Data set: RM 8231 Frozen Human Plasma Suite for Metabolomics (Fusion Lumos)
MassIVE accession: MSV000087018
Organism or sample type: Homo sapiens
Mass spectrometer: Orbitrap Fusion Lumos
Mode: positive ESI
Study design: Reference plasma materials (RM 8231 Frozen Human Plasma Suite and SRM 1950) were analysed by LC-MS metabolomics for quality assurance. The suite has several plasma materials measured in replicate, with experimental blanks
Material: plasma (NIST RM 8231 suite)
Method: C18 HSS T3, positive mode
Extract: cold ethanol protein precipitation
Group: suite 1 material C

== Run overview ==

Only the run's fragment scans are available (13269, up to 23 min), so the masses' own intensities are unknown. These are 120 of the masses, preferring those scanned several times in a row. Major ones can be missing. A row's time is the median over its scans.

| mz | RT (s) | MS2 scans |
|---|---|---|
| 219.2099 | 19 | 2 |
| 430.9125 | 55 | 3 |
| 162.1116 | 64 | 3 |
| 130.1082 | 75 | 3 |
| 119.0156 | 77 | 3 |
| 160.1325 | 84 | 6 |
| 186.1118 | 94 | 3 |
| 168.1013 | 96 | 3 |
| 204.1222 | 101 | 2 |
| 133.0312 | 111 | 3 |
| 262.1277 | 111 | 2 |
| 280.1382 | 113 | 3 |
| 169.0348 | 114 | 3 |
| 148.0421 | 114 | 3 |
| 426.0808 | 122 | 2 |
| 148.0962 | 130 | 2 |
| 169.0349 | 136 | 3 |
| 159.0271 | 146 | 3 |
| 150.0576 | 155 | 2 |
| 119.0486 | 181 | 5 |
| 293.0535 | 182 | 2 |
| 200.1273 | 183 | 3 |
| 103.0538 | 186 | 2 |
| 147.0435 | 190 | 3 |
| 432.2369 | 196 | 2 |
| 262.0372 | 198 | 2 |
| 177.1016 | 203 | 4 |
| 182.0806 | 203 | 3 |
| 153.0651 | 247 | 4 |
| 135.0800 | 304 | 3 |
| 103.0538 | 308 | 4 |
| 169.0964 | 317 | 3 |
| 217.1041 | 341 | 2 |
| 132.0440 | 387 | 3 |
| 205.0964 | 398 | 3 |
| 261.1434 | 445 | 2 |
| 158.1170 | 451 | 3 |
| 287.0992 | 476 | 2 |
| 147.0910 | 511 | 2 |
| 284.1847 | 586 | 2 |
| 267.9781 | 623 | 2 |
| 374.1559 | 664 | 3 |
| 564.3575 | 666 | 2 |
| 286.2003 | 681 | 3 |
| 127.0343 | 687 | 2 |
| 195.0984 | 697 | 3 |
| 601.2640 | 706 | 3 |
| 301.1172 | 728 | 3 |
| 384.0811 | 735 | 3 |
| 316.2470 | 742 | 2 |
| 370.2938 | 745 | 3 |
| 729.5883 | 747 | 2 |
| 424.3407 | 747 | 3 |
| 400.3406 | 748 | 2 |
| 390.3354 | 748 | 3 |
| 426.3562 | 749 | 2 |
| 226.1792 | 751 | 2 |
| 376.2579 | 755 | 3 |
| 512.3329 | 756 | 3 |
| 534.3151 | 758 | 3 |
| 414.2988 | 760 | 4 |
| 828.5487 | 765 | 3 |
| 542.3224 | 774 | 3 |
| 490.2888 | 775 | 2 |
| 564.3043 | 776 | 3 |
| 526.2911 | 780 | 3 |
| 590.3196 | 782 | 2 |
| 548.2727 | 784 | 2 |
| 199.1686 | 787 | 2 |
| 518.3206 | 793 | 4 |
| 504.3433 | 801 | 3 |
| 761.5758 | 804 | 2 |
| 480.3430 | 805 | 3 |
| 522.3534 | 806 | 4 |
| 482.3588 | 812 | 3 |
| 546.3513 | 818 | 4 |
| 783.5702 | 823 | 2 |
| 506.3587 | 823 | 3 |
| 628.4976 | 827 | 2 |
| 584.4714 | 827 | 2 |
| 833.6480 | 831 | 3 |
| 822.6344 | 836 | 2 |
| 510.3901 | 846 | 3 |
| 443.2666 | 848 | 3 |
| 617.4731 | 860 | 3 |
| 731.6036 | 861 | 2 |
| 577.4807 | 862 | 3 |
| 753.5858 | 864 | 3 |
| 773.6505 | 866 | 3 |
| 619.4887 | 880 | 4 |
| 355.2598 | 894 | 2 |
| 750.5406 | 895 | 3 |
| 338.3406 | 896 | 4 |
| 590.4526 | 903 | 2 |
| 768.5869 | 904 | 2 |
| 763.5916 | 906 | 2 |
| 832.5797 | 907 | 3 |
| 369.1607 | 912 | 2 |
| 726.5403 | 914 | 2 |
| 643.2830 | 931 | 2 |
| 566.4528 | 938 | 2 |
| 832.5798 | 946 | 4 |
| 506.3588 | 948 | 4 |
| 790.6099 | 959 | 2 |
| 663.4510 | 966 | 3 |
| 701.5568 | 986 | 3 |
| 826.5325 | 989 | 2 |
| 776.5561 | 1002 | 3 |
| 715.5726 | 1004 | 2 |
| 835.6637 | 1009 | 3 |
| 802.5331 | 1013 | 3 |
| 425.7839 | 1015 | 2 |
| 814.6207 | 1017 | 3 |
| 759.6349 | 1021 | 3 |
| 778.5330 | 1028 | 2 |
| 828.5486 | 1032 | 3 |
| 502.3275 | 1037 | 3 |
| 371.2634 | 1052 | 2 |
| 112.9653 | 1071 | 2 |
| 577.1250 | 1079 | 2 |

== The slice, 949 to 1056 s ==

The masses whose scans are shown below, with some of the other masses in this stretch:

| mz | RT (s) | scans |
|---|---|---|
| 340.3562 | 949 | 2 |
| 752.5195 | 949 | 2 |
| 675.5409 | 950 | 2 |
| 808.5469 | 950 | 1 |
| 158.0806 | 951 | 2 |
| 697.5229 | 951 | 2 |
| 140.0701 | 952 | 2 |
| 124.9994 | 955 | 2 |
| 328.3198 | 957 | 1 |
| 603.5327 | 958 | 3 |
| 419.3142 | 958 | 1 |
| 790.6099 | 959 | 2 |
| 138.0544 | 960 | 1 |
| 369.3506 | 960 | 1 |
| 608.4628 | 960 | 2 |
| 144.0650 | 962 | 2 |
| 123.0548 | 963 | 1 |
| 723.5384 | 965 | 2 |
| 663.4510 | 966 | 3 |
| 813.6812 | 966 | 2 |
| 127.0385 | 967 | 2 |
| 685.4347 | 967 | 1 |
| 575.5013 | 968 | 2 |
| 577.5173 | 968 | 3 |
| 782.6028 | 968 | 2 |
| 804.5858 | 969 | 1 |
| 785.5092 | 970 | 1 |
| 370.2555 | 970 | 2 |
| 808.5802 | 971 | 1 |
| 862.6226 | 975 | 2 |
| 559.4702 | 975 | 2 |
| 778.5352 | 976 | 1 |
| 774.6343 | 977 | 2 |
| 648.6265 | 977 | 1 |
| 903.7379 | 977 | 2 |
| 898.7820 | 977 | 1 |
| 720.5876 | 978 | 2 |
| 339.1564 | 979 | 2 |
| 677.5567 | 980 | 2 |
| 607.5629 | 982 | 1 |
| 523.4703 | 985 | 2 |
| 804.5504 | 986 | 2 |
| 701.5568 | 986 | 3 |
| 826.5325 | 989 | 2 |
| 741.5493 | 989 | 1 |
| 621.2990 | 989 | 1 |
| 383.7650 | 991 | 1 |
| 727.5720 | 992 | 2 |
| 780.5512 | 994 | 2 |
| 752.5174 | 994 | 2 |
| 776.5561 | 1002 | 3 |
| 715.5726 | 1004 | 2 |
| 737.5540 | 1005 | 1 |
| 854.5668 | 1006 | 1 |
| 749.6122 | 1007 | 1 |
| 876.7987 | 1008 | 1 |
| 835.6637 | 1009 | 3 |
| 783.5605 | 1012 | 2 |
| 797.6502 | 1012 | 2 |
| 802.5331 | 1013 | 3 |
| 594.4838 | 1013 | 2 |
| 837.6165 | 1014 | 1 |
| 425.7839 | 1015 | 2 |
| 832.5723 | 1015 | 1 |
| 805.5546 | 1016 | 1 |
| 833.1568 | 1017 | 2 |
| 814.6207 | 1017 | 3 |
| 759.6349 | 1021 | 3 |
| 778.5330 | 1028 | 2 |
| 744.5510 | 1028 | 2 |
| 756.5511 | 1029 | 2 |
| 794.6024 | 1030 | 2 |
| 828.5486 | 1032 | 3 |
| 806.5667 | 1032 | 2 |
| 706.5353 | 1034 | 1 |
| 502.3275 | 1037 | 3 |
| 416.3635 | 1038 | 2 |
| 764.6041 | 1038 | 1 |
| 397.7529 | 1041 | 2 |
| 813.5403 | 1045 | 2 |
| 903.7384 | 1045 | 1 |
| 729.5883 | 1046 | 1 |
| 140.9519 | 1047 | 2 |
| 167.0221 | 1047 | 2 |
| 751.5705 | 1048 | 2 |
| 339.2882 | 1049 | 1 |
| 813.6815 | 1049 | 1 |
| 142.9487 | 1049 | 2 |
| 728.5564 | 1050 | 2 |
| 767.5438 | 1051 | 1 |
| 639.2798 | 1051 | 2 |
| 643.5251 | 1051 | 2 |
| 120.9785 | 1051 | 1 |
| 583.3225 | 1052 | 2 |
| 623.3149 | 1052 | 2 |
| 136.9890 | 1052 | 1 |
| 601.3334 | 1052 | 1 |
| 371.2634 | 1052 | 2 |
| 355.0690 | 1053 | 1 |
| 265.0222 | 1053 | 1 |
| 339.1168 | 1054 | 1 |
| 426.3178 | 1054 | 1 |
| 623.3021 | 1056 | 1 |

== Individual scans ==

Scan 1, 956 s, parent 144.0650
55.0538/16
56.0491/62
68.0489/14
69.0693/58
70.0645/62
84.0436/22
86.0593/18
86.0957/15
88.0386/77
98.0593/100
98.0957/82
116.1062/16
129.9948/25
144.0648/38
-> Composition C6H10NO3+; not identified further.
Annotated peaks: 55.0538 = C4H7+ (C2H3NO3 lost) | 56.0491 = C3H6N+ (C3H4O3 lost) | 68.0489 = C4H6N+ (C2H4O3 lost) | 69.0693 = C5H9+ (CHNO3 lost) | 70.0645 = C4H8N+ (C2H2O3 lost) | 84.0436 = C4H6NO+ (C2H4O2 lost) | 86.0593 = C4H8NO+ (C2H2O2 lost) | 88.0386 = C3H6NO2+ (C3H4O lost) | 98.0593 = C5H8NO+ (CH2O2 lost) | 144.0648 = C6H10NO3+ (precursor)

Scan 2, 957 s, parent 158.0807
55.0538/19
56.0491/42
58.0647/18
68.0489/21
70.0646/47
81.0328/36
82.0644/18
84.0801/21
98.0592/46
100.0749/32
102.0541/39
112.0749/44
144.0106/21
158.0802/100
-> Likely formula C7H11NO3 ([M+H]+, ion C7H12NO3+).
Annotated peaks: 55.0538 = C4H7+ | 56.0491 = C3H6N+ | 58.0647 = C3H8N+ | 68.0489 = C4H6N+ (C3H6O3 lost) | 70.0646 = C4H8N+ (C3H4O3 lost) | 81.0328 = C5H5O+ (C2H7NO2 lost) | 82.0644 = C5H8N+ (C2H4O3 lost) | 84.0801 = C5H10N+ (C2H2O3 lost) | 98.0592 = C5H8NO+ (C2H4O2 lost) | 100.0749 = C5H10NO+ (C2H2O2 lost) | 102.0541 = C4H8NO2+ (C3H4O lost) | 112.0749 = C6H10NO+ (CH2O2 lost) | 158.0802 = C7H12NO3+ (precursor)

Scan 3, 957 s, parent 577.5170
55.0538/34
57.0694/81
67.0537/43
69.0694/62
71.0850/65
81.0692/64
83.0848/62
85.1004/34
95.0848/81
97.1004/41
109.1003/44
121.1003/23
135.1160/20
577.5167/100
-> Best ion formula, uncertain: C37H69O4+.
Annotated peaks: 55.0538 = C4H7+ | 57.0694 = C4H9+ | 67.0537 = C5H7+ | 69.0694 = C5H9+ | 71.0850 = C5H11+ | 81.0692 = C6H9+ | 83.0848 = C6H11+ | 85.1004 = C6H13+ | 95.0848 = C7H11+ | 97.1004 = C7H13+ | 109.1003 = C8H13+ | 121.1003 = C9H13+ | 135.1160 = C10H15+ | 577.5167 = C37H69O4+ (precursor)

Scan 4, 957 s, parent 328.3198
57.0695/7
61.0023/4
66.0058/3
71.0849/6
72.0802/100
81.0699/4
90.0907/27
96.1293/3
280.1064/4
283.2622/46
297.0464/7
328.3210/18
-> Likely formula C20H41NO2 ([M+H]+, ion C20H42NO2+). Class: Fatty Acyls.
Possible structures for C20H41NO2 [M+H]+ (probability): 2-(dimethylamino)ethyl hexadecanoate, CCCCCCCCCCCCCCCC(=O)OCCN(C)C 16% | 1-(dimethylamino)ethyl hexadecanoate, CCCCCCCCCCCCCCCC(=O)OC(C)N(C)C 9% | something else 75%
Annotated peaks: 57.0695 = C4H9+ | 71.0849 = C5H11+ | 72.0802 = C4H10N+ | 90.0907 = C4H12NO+ | 328.3210 = C20H42NO2+ (precursor)

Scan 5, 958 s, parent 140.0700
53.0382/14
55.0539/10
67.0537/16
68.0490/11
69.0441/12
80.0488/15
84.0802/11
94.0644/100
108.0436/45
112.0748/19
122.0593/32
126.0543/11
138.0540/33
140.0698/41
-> Composition C7H10NO2+; not identified further.
Annotated peaks: 53.0382 = C4H5+ (C3H5NO2 lost) | 55.0539 = C4H7+ (C3H3NO2 lost) | 67.0537 = C5H7+ (C2H3NO2 lost) | 68.0490 = C4H6N+ (C3H4O2 lost) | 80.0488 = C5H6N+ (C2H4O2 lost) | 84.0802 = C5H10N+ (C2O2 lost) | 94.0644 = C6H8N+ (CH2O2 lost) | 108.0436 = C6H6NO+ (CH4O lost) | 112.0748 = C6H10NO+ (CO lost) | 122.0593 = C7H8NO+ (H2O lost) | 126.0543 = C6H8NO2+ (CH2 lost) | 140.0698 = C7H10NO2+ (precursor)

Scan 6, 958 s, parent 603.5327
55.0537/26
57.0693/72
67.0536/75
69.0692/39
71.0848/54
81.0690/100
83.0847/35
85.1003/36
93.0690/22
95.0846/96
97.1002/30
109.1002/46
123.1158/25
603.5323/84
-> Composition C39H71O4+; not identified further.
Annotated peaks: 55.0537 = C4H7+ | 57.0693 = C4H9+ | 67.0536 = C5H7+ | 69.0692 = C5H9+ | 71.0848 = C5H11+ | 81.0690 = C6H9+ | 83.0847 = C6H11+ | 85.1003 = C6H13+ | 93.0690 = C7H9+ | 95.0846 = C7H11+ | 97.1002 = C7H13+ | 109.1002 = C8H13+ | 123.1158 = C9H15+ | 603.5323 = C39H71O4+ (precursor)

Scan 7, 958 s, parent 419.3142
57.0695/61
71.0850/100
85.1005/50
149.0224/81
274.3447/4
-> C26H43O4+ fits the precursor's mass; [M+H]+ of C26H42O4. Structure not assigned.
Annotated peaks: 57.0695 = C4H9+ | 71.0850 = C5H11+ | 85.1005 = C6H13+ | 149.0224 = C8H5O3+

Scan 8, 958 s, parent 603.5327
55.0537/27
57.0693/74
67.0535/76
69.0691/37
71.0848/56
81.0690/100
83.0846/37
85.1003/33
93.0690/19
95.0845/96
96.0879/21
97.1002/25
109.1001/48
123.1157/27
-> Composition C39H71O4+; not identified further. Class: Glycerolipids.
Annotated peaks: 55.0537 = C4H7+ | 57.0693 = C4H9+ | 67.0535 = C5H7+ | 69.0691 = C5H9+ | 71.0848 = C5H11+ | 81.0690 = C6H9+ | 83.0846 = C6H11+ | 85.1003 = C6H13+ | 93.0690 = C7H9+ | 95.0845 = C7H11+ | 97.1002 = C7H13+ | 109.1001 = C8H13+ | 123.1157 = C9H15+

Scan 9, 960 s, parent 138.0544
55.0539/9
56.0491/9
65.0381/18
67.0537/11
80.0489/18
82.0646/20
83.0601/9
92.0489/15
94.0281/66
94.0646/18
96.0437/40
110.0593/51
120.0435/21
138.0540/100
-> Composition C7H8NO2+; not identified further.
Annotated peaks: 55.0539 = C4H7+ (C3HNO2 lost) | 56.0491 = C3H6N+ (C4H2O2 lost) | 65.0381 = C5H5+ (C2H3NO2 lost) | 67.0537 = C5H7+ (C2HNO2 lost) | 80.0489 = C5H6N+ (C2H2O2 lost) | 82.0646 = C5H8N+ (C2O2 lost) | 92.0489 = C6H6N+ (CH2O2 lost) | 94.0281 = C5H4NO+ (C2H4O lost) | 94.0646 = C6H8N+ (CO2 lost) | 96.0437 = C5H6NO+ (C2H2O lost) | 110.0593 = C6H8NO+ (CO lost) | 120.0435 = C7H6NO+ (H2O lost) | 138.0540 = C7H8NO2+ (precursor)

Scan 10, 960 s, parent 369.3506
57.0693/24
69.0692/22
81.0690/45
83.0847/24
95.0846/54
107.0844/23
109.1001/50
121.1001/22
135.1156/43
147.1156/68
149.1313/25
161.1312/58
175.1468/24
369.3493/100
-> Composition C27H45+; not identified further. Class: Steroids and steroid derivatives.
Annotated peaks: 57.0693 = C4H9+ | 69.0692 = C5H9+ | 81.0690 = C6H9+ | 83.0847 = C6H11+ | 95.0846 = C7H11+ | 107.0844 = C8H11+ | 109.1001 = C8H13+ | 121.1001 = C9H13+ | 135.1156 = C10H15+ | 147.1156 = C11H15+ | 149.1313 = C11H17+ | 161.1312 = C12H17+ | 175.1468 = C13H19+ | 369.3493 = C27H45+ (precursor)

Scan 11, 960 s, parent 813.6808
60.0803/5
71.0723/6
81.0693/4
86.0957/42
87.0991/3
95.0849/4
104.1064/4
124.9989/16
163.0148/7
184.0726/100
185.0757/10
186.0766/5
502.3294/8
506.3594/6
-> Fragments are those of a sphingomyelin. Mass fits SM 42:2;O2, C47H93N2O6P, as [M+H]+.
Annotated peaks: 60.0803 = C3H10N+ | 86.0957 = C5H12N+ | 104.1064 = C5H14NO+ | 124.9989 = C2H6O4P+ | 163.0148 = C5H8O4P+ | 184.0726 = C5H15NO4P+

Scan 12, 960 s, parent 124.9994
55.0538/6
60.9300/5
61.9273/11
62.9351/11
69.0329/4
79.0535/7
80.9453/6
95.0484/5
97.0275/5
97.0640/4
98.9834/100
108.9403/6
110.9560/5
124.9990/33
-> Composition C2H6O4P+; not identified further. May be an in-source fragment.
Annotated peaks: 98.9834 = H4O4P+ (C2H2 lost) | 124.9990 = C2H6O4P+ (precursor)

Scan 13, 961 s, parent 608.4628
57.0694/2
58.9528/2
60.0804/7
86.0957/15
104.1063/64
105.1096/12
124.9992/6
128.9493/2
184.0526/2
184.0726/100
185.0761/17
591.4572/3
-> Level 3: LPC 24:0 | C32H66NO7P | [M+H]+.
Annotated peaks: 60.0804 = C3H10N+ | 86.0957 = C5H12N+ | 104.1063 = C5H14NO+ | 124.9992 = C2H6O4P+ | 184.0726 = C5H15NO4P+

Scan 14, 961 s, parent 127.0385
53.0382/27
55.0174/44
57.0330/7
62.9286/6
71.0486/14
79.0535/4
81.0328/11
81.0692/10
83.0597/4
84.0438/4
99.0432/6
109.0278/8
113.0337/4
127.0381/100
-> Composition C6H7O3+; not identified further.
Annotated peaks: 53.0382 = C4H5+ (C2H2O3 lost) | 55.0174 = C3H3O+ (C3H4O2 lost) | 57.0330 = C3H5O+ (C3H2O2 lost) | 71.0486 = C4H7O+ (C2O2 lost) | 81.0328 = C5H5O+ (CH2O2 lost) | 99.0432 = C5H7O2+ (CO lost) | 109.0278 = C6H5O2+ (H2O lost) | 127.0381 = C6H7O3+ (precursor)

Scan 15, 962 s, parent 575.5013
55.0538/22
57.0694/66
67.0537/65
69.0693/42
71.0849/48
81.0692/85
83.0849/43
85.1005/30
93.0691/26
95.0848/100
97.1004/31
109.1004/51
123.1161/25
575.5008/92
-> Likely formula C37H68O5 ([M+H-H2O]+, ion C37H67O4+). Class: Glycerolipids.
Annotated peaks: 55.0538 = C4H7+ | 57.0694 = C4H9+ | 67.0537 = C5H7+ | 69.0693 = C5H9+ | 71.0849 = C5H11+ | 81.0692 = C6H9+ | 83.0849 = C6H11+ | 85.1005 = C6H13+ | 93.0691 = C7H9+ | 95.0848 = C7H11+ | 97.1004 = C7H13+ | 109.1004 = C8H13+ | 123.1161 = C9H15+ | 575.5008 = C37H67O4+ (precursor)

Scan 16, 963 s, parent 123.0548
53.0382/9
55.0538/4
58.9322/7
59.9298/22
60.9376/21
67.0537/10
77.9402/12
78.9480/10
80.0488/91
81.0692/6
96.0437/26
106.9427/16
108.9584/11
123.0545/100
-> Nicotinamide, NC(=O)c1cccnc1; C6H6N2O, [M+H]+. No standard was run. Class: Pyridines and derivatives.
Possible structures for C6H6N2O [M+H]+ (probability): Nicotinamide, NC(=O)c1cccnc1 96% | something else 4%
Annotated peaks: 53.0382 = C4H5+ (C2H2N2O lost) | 55.0538 = C4H7+ (C2N2O lost) | 67.0537 = C5H7+ (CN2O lost) | 80.0488 = C5H6N+ (HNCO lost) | 96.0437 = C5H6NO+ (HCN lost) | 123.0545 = C6H7N2O+ (precursor)

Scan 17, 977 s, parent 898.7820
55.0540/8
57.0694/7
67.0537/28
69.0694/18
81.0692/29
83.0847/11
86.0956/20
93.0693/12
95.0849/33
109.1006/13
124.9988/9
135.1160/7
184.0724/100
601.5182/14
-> Low-mass fragments fit 135.1160 C10H15+, 109.1006 C8H13+, 95.0849 C7H11+, 93.0693 C7H9+, 86.0956 C5H12N+, 83.0847 C6H11+, 81.0692 C6H9+, 69.0694 C5H9+, 67.0537 C5H7+, 57.0694 C4H9+, 55.0540 C4H7+.

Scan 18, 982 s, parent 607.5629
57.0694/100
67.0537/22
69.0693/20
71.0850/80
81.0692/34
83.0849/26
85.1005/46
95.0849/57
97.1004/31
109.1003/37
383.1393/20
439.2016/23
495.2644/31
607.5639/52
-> Likely formula C39H76O5 ([M+H-H2O]+, ion C39H75O4+).
Annotated peaks: 57.0694 = C4H9+ | 67.0537 = C5H7+ | 69.0693 = C5H9+ | 71.0850 = C5H11+ | 81.0692 = C6H9+ | 83.0849 = C6H11+ | 85.1005 = C6H13+ | 95.0849 = C7H11+ | 97.1004 = C7H13+ | 109.1003 = C8H13+ | 607.5639 = C39H75O4+ (precursor)

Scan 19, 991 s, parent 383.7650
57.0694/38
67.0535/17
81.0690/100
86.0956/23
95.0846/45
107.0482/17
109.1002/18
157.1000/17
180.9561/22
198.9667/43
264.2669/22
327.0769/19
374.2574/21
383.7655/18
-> Low-mass fragments fit 157.1000 C12H13+, 109.1002 C8H13+, 107.0482 C7H7O+, 95.0846 C7H11+, 86.0956 C5H12N+, 81.0690 C6H9+, 67.0535 C5H7+, 57.0694 C4H9+.

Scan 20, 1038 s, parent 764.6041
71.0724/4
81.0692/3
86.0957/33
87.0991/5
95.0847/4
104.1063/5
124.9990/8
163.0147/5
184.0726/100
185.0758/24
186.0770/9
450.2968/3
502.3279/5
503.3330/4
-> Tentatively the lipid PC 34:0 (C42H84NO8P, [M+H]+). What was isolated is the M+2 isotope of that ion.

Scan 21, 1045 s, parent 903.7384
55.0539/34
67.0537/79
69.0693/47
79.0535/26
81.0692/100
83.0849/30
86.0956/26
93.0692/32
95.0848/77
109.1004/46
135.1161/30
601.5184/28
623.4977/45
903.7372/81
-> Low-mass fragments fit 135.1161 C10H15+, 109.1004 C8H13+, 95.0848 C7H11+, 93.0692 C7H9+, 86.0956 C5H12N+, 83.0849 C6H11+, 81.0692 C6H9+, 79.0535 C6H7+, 69.0693 C5H9+, 67.0537 C5H7+, 55.0539 C4H7+.

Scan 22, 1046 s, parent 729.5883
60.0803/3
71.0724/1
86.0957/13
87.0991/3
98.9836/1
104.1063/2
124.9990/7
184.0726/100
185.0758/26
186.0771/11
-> sphingomyelin; SM 36:2;O2; C41H81N2O6P; [M+H]+. Sum composition; the individual chains are not resolved.
Annotated peaks: 86.0957 = C5H12N+ | 124.9990 = C2H6O4P+ | 184.0726 = C5H15NO4P+

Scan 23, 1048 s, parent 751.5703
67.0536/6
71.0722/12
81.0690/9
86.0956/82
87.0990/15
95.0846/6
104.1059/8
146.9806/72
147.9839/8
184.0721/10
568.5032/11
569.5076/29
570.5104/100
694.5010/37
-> Elutes with scan 22, and together they fit one molecule, C41H81N2O6P, as [M+H]+ there and [M+Na]+ here. The ion is then C41H81N2NaO6P+.
Annotated peaks: 67.0536 = C5H7+ | 81.0690 = C6H9+ | 86.0956 = C5H12N+ | 95.0846 = C7H11+ | 104.1059 = C5H14NO+ | 146.9806 = C2H5NaO4P+

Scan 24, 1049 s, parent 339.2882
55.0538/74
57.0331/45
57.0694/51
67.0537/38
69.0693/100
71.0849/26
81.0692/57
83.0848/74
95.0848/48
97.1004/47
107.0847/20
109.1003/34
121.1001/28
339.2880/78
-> Composition C21H39O3+; not identified further. Class: Glycerolipids.
Annotated peaks: 55.0538 = C4H7+ | 57.0331 = C3H5O+ | 57.0694 = C4H9+ | 67.0537 = C5H7+ | 69.0693 = C5H9+ | 71.0849 = C5H11+ | 81.0692 = C6H9+ | 83.0848 = C6H11+ | 95.0848 = C7H11+ | 97.1004 = C7H13+ | 107.0847 = C8H11+ | 109.1003 = C8H13+ | 121.1001 = C9H13+ | 339.2880 = C21H39O3+ (precursor)

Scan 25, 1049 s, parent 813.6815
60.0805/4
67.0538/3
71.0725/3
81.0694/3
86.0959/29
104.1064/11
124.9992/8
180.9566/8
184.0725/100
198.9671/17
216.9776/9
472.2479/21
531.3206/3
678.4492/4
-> Fragments are those of a sphingomyelin. Mass fits SM 42:2;O2, C47H93N2O6P, as [M+H]+. Only the total of carbons and double bonds is known.
Annotated peaks: 86.0959 = C5H12N+ | 104.1064 = C5H14NO+ | 124.9992 = C2H6O4P+ | 184.0725 = C5H15NO4P+

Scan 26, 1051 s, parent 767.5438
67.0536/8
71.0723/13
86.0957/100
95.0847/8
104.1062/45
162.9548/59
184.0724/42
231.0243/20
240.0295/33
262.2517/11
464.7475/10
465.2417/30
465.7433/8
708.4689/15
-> Elutes with scan 22, and together they fit one molecule, C41H81N2O6P, as [M+H]+ there and [M+K]+ here. Probably SM 36:2;O2, C41H81N2O6P, as [M+K]+. This ion alone may not settle the call.
Annotated peaks: 67.0536 = C5H7+ | 86.0957 = C5H12N+ | 95.0847 = C7H11+ | 104.1062 = C5H14NO+ | 162.9548 = C2H5KO4P+ | 262.2517 = C18H32N+ | 708.4689 = C38H72KNO6P+ (C3H9N lost)

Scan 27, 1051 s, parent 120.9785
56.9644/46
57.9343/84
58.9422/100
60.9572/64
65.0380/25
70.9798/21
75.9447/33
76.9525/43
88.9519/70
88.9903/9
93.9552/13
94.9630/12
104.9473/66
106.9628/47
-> Reads as inorganic or metal-containing ion.

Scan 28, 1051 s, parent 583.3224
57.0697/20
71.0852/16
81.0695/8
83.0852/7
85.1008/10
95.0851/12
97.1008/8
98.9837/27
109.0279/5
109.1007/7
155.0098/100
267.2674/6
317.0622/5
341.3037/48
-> Probably LPI 18:0, C27H53O12P, as [M+H-H2O]+.
Annotated peaks: 57.0697 = C4H9+ | 71.0852 = C5H11+ | 81.0695 = C6H9+ | 83.0852 = C6H11+ | 85.1008 = C6H13+ | 95.0851 = C7H11+ | 97.1008 = C7H13+ | 98.9837 = H4O4P+ | 109.0279 = C6H5O2+ | 109.1007 = C8H13+ | 155.0098 = C3H8O5P+

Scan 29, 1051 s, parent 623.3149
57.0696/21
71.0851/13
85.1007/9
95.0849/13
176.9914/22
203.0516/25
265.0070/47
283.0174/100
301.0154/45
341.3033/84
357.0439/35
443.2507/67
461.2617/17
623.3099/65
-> Probably LPI 18:0, C27H53O12P, as [M+Na]+.
Annotated peaks: 57.0696 = C4H9+ | 71.0851 = C5H11+ | 85.1007 = C6H13+ | 95.0849 = C7H11+ | 176.9914 = C3H7NaO5P+ | 203.0516 = C6H12NaO6+ | 265.0070 = C6H11NaO8P+ | 283.0174 = C6H13NaO9P+ | 341.3033 = C21H41O3+ | 443.2507 = C21H41NaO6P+ | 461.2617 = C21H43NaO7P+ | 623.3099 = C27H53NaO12P+ (precursor)

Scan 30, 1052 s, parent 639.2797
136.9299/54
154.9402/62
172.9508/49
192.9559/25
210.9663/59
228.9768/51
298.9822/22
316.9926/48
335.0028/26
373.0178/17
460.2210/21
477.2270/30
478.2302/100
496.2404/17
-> Neutral losses: C6H10O5 to 477.2270.

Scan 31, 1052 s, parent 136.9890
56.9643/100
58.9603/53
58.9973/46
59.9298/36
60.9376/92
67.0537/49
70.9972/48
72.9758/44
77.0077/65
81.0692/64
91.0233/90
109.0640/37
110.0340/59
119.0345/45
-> Probably not a sample metabolite as such: iron adduct ion, FeC2H9O3+. This scan alone may not settle the call.

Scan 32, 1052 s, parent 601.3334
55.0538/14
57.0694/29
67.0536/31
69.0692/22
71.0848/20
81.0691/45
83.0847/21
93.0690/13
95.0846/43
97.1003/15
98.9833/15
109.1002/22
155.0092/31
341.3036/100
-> Comes out with scan 29, and the two masses fit one molecule, C27H53O12P, as [M+Na]+ there and [M+H]+ here. That would make the ion C27H54O12P+.
Annotated peaks: 55.0538 = C4H7+ | 57.0694 = C4H9+ | 67.0536 = C5H7+ | 69.0692 = C5H9+ | 71.0848 = C5H11+ | 81.0691 = C6H9+ | 83.0847 = C6H11+ | 93.0690 = C7H9+ | 95.0846 = C7H11+ | 97.1003 = C7H13+ | 98.9833 = H4O4P+ | 109.1002 = C8H13+ | 155.0092 = C3H8O5P+

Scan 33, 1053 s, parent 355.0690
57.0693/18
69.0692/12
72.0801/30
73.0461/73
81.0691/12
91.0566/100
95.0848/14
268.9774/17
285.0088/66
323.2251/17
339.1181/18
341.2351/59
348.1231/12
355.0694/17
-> Reads as metal adduct ion.

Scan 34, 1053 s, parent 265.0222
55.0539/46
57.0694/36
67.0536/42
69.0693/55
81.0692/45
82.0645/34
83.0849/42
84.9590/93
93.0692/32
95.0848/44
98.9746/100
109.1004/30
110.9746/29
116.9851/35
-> Neutral losses: C6H12O6 to 84.9590. Low-mass fragments fit 82.0645 C5H8N+, 57.0694 C4H9+, 55.0539 C4H7+.

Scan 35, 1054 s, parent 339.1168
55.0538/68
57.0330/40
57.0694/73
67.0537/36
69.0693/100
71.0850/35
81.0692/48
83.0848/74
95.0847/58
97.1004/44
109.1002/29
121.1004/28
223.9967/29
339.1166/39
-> Ranked ion formulas (unconfirmed): C15H19N2O7+, score 0.10. Low-mass fragments fit 121.1004 C9H13+, 109.1002 C8H13+, 97.1004 C7H13+, 95.0847 C7H11+, 83.0848 C6H11+, 81.0692 C6H9+, 71.0850 C5H11+, 69.0693 C5H9+, 67.0537 C5H7+, 57.0694 C4H9+, 57.0330 C3H5O+, 55.0538 C4H7+.

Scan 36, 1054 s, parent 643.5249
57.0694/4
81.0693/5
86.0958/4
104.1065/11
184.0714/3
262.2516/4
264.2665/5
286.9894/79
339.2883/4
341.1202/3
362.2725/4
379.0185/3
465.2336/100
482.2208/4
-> Composition C39H72NaO5+; not identified further. This scan alone may not settle the call. Much of the strong signal is not assigned to this ion.

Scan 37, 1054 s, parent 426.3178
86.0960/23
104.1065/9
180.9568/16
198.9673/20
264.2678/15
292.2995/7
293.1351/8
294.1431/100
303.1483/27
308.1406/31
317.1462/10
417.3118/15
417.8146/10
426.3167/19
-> Low-mass fragments fit 104.1065 C5H14NO+, 86.0960 C5H12N+.

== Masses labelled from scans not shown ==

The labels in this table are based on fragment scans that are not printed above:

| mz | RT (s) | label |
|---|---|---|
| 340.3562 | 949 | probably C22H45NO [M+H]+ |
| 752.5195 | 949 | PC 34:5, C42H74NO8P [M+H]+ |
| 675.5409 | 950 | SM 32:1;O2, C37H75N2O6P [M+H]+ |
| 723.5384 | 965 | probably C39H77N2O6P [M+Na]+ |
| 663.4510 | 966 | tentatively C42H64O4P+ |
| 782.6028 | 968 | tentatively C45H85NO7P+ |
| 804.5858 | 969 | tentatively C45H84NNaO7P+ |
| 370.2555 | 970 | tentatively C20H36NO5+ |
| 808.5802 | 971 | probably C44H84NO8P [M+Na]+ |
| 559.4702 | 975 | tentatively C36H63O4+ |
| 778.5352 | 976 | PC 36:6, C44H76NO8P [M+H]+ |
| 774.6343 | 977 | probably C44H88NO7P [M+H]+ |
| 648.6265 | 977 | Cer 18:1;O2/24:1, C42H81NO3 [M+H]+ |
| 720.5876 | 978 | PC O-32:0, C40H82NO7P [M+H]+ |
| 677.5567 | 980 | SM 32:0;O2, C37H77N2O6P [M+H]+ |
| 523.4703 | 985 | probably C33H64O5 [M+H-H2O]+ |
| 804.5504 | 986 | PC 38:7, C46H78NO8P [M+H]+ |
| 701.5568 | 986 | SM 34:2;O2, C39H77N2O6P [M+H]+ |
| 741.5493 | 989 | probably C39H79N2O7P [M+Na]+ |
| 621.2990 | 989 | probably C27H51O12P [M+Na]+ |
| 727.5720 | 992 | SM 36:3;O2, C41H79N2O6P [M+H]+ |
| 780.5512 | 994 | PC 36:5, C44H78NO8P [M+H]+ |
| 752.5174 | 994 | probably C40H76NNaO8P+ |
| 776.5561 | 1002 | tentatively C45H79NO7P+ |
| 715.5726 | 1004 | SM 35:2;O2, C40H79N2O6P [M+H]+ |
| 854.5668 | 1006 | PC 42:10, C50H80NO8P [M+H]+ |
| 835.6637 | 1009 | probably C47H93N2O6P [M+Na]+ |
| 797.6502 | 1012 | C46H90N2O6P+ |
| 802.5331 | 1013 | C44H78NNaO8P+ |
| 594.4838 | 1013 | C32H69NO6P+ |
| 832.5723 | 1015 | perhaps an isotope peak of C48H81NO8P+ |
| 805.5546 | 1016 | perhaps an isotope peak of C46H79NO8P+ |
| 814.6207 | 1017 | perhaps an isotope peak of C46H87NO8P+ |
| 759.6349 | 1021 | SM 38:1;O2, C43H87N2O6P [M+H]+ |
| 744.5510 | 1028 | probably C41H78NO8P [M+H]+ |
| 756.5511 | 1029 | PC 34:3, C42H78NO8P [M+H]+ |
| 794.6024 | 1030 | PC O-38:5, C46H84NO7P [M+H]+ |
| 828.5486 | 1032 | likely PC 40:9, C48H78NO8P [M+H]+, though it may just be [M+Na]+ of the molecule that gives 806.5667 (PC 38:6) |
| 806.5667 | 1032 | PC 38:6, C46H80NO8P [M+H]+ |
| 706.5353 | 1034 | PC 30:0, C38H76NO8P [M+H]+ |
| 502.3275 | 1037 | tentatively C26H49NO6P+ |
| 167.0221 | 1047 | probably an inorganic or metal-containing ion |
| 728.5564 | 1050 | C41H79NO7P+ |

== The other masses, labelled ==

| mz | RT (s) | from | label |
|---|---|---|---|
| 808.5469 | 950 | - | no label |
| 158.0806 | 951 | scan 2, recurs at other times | probably C7H11NO3 [M+H]+ (perhaps background, or a peak's tail) |
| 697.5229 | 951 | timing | probably [M+Na]+ of the molecule that gives 675.5409 (SM 32:1;O2) |
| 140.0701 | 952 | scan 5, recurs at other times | C7H10NO2+ (perhaps background, or a peak's tail) |
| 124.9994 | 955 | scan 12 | probably C2H6O4P+ |
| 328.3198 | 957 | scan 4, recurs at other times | probably C20H41NO2 [M+H]+ (perhaps background, or a peak's tail) |
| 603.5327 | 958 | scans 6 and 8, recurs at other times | C39H71O4+ (perhaps background, or a peak's tail) |
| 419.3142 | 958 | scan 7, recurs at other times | probably C26H42O4 [M+H]+ (perhaps background, or a peak's tail) |
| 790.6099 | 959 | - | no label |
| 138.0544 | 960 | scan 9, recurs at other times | C7H8NO2+ (perhaps background, or a peak's tail) |
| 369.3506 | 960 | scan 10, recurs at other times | C27H45+ (perhaps background, or a peak's tail) |
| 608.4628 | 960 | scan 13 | LPC 24:0, C32H66NO7P [M+H]+ |
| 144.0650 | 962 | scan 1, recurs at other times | C6H10NO3+ (perhaps background, or a peak's tail) |
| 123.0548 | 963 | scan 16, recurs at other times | Nicotinamide, C6H6N2O [M+H]+ (perhaps background, or a peak's tail) |
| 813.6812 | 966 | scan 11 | SM 42:2;O2, C47H93N2O6P [M+H]+ |
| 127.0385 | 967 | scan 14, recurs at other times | C6H7O3+ (perhaps background, or a peak's tail) |
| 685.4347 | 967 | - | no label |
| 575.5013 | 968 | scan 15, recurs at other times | probably C37H68O5 [M+H-H2O]+ (perhaps background, or a peak's tail) |
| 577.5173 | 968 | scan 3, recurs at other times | tentatively C37H69O4+ (perhaps background, or a peak's tail) |
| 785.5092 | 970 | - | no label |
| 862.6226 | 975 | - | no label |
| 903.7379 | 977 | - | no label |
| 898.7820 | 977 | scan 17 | no label |
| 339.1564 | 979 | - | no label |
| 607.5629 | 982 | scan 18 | probably C39H76O5 [M+H-H2O]+ |
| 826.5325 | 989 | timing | probably [M+Na]+ of the molecule that gives 804.5504 (PC 38:7) |
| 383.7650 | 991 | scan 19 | no label |
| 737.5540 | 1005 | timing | probably [M+Na]+ of the molecule that gives 715.5726 (SM 35:2;O2) |
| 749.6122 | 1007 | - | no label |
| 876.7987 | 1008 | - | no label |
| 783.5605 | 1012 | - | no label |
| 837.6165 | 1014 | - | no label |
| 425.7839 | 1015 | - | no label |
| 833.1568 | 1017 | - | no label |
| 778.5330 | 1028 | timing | probably [M+Na]+ of the molecule that gives 756.5511 (PC 34:3) |
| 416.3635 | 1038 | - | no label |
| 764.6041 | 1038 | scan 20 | perhaps an isotope peak of C42H85NO8P+ |
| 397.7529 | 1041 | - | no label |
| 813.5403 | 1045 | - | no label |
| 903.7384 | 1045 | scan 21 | no label |
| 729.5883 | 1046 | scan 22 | SM 36:2;O2, C41H81N2O6P [M+H]+ |
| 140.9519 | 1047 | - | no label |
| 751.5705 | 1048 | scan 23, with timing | probably [M+Na]+ of the molecule that gives 729.5883 (SM 36:2;O2) |
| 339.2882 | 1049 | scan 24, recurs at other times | C21H39O3+ (perhaps background, or a peak's tail) |
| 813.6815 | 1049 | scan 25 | SM 42:2;O2, C47H93N2O6P [M+H]+ |
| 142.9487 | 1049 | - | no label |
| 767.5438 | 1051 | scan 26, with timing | probably [M+K]+ of the molecule that gives 729.5883 (SM 36:2;O2) |
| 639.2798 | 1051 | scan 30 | no label |
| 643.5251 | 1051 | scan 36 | probably C39H72NaO5+ (the spectrum may be mixed) |
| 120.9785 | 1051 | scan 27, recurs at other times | probably an inorganic or metal-containing ion (perhaps background, or a peak's tail) |
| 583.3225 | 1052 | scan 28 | likely LPI 18:0, C27H53O12P [M+H-H2O]+ |
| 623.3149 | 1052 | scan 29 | likely LPI 18:0, C27H53O12P [M+Na]+ |
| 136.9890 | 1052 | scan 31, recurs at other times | probably an iron adduct ion (perhaps background, or a peak's tail) |
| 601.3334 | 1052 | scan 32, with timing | probably [M+H]+ of the molecule that gives 623.3149 (likely LPI 18:0) |
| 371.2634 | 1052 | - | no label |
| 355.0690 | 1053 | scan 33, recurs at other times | probably a metal adduct ion (perhaps background, or a peak's tail) |
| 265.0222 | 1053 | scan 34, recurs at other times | no label (perhaps background, or a peak's tail) |
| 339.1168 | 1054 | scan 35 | no label |
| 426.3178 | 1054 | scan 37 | no label |
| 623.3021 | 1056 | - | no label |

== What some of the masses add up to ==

- At 950 s, 2 masses probably come from one molecule, SM 32:1;O2 (C37H75N2O6P): 675.5409 [M+H]+ and 697.5229 [M+Na]+.
- At 986 s, 2 masses probably come from one molecule, PC 38:7 (C46H78NO8P): 804.5504 [M+H]+ and 826.5325 [M+Na]+.
- At 1004 s, 2 masses probably come from one molecule, SM 35:2;O2 (C40H79N2O6P): 715.5726 [M+H]+ and 737.5540 [M+Na]+.
- At 1029 s, 2 masses probably come from one molecule, PC 34:3 (C42H78NO8P): 756.5511 [M+H]+ and 778.5330 [M+Na]+.
- At 1046 s, 3 masses probably come from one molecule, SM 36:2;O2 (C41H81N2O6P): 729.5883 [M+H]+, 751.5705 [M+Na]+ and 767.5438 [M+K]+.
- At 1052 s, 2 masses probably come from one molecule, likely LPI 18:0 (C27H53O12P): 623.3149 [M+Na]+ and 601.3334 [M+H]+.